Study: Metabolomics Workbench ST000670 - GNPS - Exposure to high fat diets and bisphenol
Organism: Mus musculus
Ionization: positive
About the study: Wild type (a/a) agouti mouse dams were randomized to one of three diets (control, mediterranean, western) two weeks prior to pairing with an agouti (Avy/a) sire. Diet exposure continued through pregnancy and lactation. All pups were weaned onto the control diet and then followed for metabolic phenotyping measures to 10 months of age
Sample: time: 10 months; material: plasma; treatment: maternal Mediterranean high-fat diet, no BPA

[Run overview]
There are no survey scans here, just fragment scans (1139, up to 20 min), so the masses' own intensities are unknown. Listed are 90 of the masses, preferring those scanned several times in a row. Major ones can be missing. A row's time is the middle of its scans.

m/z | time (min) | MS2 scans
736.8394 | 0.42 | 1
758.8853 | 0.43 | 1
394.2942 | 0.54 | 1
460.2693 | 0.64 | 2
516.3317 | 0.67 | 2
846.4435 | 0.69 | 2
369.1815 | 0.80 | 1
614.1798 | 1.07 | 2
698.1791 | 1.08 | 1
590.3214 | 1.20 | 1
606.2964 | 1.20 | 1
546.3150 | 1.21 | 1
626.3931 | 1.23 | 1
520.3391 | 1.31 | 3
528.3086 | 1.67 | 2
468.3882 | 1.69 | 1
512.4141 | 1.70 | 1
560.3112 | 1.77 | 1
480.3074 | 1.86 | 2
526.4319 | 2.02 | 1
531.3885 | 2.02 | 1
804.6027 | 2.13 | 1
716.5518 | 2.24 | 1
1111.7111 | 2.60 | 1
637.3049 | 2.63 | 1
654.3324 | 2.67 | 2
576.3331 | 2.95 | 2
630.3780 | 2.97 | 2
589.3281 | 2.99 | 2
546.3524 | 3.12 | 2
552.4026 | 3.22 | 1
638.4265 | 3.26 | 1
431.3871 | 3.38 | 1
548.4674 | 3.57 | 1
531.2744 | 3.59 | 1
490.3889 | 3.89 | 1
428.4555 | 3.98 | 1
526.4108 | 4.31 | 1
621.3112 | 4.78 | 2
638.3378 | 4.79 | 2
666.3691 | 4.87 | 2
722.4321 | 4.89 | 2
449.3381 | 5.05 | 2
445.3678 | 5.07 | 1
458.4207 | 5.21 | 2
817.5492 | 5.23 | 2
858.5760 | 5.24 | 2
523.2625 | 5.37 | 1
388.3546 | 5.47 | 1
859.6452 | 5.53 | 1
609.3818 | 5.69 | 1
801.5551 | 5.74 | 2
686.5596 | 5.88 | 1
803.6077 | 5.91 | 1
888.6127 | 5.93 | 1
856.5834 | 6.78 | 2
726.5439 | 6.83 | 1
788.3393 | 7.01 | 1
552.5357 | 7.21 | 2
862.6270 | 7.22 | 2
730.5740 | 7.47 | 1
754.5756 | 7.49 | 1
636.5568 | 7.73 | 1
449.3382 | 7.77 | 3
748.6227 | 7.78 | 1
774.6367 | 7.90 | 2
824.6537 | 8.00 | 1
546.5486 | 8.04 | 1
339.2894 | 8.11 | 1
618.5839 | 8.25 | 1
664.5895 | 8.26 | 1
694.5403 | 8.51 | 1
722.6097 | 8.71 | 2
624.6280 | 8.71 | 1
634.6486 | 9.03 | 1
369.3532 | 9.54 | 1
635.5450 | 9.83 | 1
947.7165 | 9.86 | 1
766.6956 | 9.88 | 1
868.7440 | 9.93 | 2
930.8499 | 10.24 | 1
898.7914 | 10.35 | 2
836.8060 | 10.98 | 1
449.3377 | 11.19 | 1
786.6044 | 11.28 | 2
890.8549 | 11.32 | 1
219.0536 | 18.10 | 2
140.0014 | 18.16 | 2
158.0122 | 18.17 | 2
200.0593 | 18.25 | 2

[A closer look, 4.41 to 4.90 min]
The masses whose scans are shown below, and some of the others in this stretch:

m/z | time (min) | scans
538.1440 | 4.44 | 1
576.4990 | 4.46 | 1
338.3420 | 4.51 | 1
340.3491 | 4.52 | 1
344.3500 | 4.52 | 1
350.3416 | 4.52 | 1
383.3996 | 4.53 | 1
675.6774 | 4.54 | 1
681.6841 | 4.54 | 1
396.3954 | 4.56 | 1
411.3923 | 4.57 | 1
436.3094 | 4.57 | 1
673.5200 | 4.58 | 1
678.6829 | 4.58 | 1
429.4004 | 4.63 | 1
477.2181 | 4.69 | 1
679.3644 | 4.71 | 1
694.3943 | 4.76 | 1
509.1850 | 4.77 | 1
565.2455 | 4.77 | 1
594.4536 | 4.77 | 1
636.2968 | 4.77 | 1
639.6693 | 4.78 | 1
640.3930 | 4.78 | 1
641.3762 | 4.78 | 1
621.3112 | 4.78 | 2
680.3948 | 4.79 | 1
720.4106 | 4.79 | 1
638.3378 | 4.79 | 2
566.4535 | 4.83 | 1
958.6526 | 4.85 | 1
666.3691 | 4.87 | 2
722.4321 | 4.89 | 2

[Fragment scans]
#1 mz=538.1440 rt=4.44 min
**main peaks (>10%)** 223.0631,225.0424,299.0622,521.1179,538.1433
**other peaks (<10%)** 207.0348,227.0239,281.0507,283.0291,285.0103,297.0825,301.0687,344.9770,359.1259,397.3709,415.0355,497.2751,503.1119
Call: Likely siloxane background ion. Confidence 0.95.

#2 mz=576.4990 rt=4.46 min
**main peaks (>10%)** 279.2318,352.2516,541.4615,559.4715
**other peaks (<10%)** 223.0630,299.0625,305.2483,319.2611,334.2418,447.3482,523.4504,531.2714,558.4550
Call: C36H66NO4+; most likely C36H62O4 as [M+NH4]+. No structure assigned. Confidence 0.94.
Annotated peaks:
  559.4715: C36H63O4+ (NH3 lost)
  541.4615: C36H61O3+ (H2O + NH3 lost)
  523.4504: C36H59O2+ (2 H2O + NH3 lost)
  352.2516: C20H34NO4+
  334.2418: C20H32NO3+
  279.2318: C18H31O2+

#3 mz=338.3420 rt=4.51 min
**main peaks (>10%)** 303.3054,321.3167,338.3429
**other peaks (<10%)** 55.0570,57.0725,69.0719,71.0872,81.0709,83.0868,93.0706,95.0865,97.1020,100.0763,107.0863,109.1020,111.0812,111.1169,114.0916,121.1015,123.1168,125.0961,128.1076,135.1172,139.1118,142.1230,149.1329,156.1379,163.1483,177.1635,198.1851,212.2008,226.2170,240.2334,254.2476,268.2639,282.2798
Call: Composition C22H44NO+; not identified further. Confidence 0.98. Likely class: Fatty Acyls.
Annotated peaks:
  338.3429: C22H44NO+ (precursor)
  321.3167: C22H41O+ (NH3 lost)
  303.3054: C22H39+ (H2O + NH3 lost)
  282.2798: C18H36NO+ (C4H8 lost)
  268.2639: C17H34NO+ (C5H10 lost)
  254.2476: C16H32NO+ (C6H12 lost)
  240.2334: C15H30NO+ (C7H14 lost)
  226.2170: C14H28NO+ (C8H16 lost)
  212.2008: C13H26NO+ (C9H18 lost)
  198.1851: C12H24NO+ (C10H20 lost)
  177.1635: C13H21+
  163.1483: C12H19+
  156.1379: C9H18NO+ (C13H26 lost)
  149.1329: C11H17+
  142.1230: C8H16NO+ (C14H28 lost)
  139.1118: C9H15O+ (C13H29N lost)
  135.1172: C10H15+
  128.1076: C7H14NO+
  125.0961: C8H13O+
  123.1168: C9H15+
  121.1015: C9H13+
  114.0916: C6H12NO+
  111.1169: C8H15+
  111.0812: C7H11O+
  109.1020: C8H13+
  107.0863: C8H11+
  100.0763: C5H10NO+
  97.1020: C7H13+
  95.0865: C7H11+
  93.0706: C7H9+
  83.0868: C6H11+
  81.0709: C6H9+
  71.0872: C5H11+

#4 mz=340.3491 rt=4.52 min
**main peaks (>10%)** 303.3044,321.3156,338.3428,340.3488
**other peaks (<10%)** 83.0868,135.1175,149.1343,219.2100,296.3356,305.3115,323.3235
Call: Composition C22H44NO+; not identified further. Confidence 0.92. Likely class: Fatty Acyls. The selected precursor is its M+2 isotope peak.

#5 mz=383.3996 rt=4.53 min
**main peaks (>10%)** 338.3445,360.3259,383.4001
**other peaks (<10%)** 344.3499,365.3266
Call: Ion formula probably C24H51N2O+. A better scan would help confirm this.

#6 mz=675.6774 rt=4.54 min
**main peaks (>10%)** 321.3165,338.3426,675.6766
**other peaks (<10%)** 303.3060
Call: Composition C44H87N2O2+; not identified further. Confidence 0.98. Likely class: Fatty Acyls.
Annotated peaks:
  675.6766: C44H87N2O2+ (precursor)
  338.3426: C22H44NO+
  321.3165: C22H41O+
  303.3060: C22H39+

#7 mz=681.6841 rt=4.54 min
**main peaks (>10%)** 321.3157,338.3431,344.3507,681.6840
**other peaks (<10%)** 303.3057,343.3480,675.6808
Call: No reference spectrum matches. Formula candidates: C43H89N2O3+ 0.39.

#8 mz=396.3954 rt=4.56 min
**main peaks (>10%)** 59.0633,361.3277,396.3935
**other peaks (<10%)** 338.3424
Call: Ion formula probably C24H50N3O+. This ion alone may not settle the call. Much of the strong signal is not assigned to this ion.

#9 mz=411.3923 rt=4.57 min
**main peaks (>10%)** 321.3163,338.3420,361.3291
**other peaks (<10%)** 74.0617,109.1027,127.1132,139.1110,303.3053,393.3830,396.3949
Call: Ion formula probably C25H51N2O2+. Confidence 0.62.
Annotated peaks:
  338.3420: C22H44NO+ (C3H7NO lost)
  321.3163: C22H41O+ (C3H10N2O lost)
  303.3053: C22H39+
  109.1027: C8H13+
  74.0617: C3H8NO+

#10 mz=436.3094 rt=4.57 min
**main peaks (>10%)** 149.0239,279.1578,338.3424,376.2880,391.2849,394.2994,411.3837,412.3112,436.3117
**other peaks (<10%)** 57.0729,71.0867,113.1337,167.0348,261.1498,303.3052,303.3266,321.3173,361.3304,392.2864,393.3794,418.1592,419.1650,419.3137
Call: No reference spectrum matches. Formula candidates: C22H46NO5S+ 0.48. Losses from the precursor: C2H2O to 394.2994, CH3NO to 391.2849, C2H4O2 to 376.2880.

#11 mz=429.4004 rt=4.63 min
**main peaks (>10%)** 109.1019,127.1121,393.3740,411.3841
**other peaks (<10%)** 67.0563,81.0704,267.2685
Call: C26H53O4+; most likely C26H52O4 as [M+H]+. No structure assigned. Confidence 1.00. Likely class: Fatty Acyls.
Annotated peaks:
  411.3841: C26H51O3+ (H2O lost)
  393.3740: C26H49O2+ (2 H2O lost)
  267.2685: C18H35O+ (C8H18O3 lost)
  127.1121: C8H15O+
  109.1019: C8H13+

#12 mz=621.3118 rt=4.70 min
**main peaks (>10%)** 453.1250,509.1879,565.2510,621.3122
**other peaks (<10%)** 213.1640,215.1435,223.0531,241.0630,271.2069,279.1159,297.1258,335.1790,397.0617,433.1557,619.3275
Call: C33H51O7P2+; most likely C33H50O7P2 as [M+H]+. No structure assigned. Confidence 0.94. Likely class: Benzene and substituted derivatives.
Annotated peaks:
  621.3122: C33H51O7P2+ (precursor)
  565.2510: C29H43O7P2+ (C4H8 lost)
  509.1879: C25H35O7P2+ (C8H16 lost)
  453.1250: C21H27O7P2+ (C12H24 lost)
  433.1557: C19H31O7P2+ (C14H20 lost)
  397.0617: C17H19O7P2+
  271.2069: C19H27O+
  215.1435: C15H19O+

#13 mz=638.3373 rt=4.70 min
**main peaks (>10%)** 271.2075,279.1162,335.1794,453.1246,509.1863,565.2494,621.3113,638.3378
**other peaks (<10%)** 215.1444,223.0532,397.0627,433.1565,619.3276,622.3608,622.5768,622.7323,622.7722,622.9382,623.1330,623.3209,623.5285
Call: Comes out with scan 12, and the two masses fit one molecule, C33H50O7P2, as [M+H]+ there and [M+NH4]+ here. So this ion is probably C33H54NO7P2+.
Annotated peaks:
  638.3378: C33H54NO7P2+ (precursor)
  621.3113: C33H51O7P2+ (NH3 lost)
  565.2494: C29H43O7P2+ (C4H11N lost)
  509.1863: C25H35O7P2+ (C8H19N lost)
  453.1246: C21H27O7P2+ (C12H27N lost)
  397.0627: C17H19O7P2+
  271.2075: C19H27O+
  215.1444: C15H19O+
Structure candidates for C33H50O7P2 [M+NH4]+, most likely first:
  CC(C)(C)c1ccc(OP2OCC3(CO2)COP(=O)(Oc2ccc(C(C)(C)C)cc2C(C)(C)C)OC3)c(C(C)(C)C)c1 0.39
  other 0.61

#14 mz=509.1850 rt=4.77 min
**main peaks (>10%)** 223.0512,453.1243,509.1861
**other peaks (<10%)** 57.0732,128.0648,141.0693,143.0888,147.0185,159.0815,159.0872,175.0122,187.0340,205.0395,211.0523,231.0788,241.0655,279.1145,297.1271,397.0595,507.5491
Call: Likely metal adduct ion. Confidence 0.66.

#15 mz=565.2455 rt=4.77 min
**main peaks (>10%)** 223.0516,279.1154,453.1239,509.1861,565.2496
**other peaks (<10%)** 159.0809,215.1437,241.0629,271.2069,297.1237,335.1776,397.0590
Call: Ion formula probably C29H43O7P2+. Confidence 0.58.
Annotated peaks:
  565.2496: C29H43O7P2+ (precursor)
  509.1861: C25H35O7P2+ (C4H8 lost)
  453.1239: C21H27O7P2+ (C8H16 lost)
  397.0590: C17H19O7P2+ (C12H24 lost)
  271.2069: C19H27O+

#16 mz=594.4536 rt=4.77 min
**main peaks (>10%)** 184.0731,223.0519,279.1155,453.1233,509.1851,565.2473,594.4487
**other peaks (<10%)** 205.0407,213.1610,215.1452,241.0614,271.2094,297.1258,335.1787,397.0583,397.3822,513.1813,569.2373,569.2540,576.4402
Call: Ion formula probably C31H65NO7P+. Much of the strong signal is not assigned to this ion.

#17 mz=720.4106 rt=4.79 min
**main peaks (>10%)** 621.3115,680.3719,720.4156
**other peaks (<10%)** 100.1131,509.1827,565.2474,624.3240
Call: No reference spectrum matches. Formula candidates: C35H63NO12P+ 0.23.

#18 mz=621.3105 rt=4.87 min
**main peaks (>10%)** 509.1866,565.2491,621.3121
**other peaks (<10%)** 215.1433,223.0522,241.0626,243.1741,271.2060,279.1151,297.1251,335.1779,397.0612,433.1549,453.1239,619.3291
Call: C33H51O7P2+; most likely C33H50O7P2 as [M+H]+. No structure assigned. Confidence 0.94. Likely class: Benzene and substituted derivatives.
Annotated peaks:
  621.3121: C33H51O7P2+ (precursor)
  565.2491: C29H43O7P2+ (C4H8 lost)
  509.1866: C25H35O7P2+ (C8H16 lost)
  453.1239: C21H27O7P2+ (C12H24 lost)
  433.1549: C19H31O7P2+ (C14H20 lost)
  397.0612: C17H19O7P2+
  271.2060: C19H27O+
  215.1433: C15H19O+

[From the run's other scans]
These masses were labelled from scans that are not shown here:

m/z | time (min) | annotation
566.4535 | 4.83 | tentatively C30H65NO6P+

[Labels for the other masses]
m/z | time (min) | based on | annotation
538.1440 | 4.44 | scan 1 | probably a siloxane background ion
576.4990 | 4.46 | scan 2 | probably C36H62O4 [M+NH4]+
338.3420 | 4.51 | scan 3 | C22H44NO+
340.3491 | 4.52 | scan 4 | perhaps an isotope peak of C22H44NO+
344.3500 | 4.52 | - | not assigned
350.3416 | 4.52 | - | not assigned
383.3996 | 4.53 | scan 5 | tentatively C24H51N2O+
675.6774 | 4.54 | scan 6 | C44H87N2O2+
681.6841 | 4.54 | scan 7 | not assigned
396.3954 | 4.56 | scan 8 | tentatively C24H50N3O+ (the spectrum may be mixed)
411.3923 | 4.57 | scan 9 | tentatively C25H51N2O2+
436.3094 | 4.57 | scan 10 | not assigned
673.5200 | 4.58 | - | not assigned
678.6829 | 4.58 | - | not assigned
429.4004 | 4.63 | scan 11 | probably C26H52O4 [M+H]+
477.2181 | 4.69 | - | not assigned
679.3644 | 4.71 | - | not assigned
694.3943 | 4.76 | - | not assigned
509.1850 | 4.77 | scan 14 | probably a metal adduct ion
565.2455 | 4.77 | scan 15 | tentatively C29H43O7P2+
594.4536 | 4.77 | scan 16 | tentatively C31H65NO7P+ (the spectrum may be mixed)
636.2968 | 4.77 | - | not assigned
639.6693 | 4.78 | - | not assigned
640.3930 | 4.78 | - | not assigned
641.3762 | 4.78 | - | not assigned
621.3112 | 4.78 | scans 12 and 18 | probably C33H50O7P2 [M+H]+
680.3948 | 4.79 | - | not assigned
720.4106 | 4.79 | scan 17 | not assigned
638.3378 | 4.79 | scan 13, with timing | probably [M+NH4]+ of the molecule that gives 621.3112 (C33H50O7P2)
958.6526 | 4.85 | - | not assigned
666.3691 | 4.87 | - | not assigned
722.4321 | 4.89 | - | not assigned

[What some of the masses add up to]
- At 4.78 min, 2 masses probably come from one molecule, C33H50O7P2: 621.3112 [M+H]+ and 638.3378 [M+NH4]+.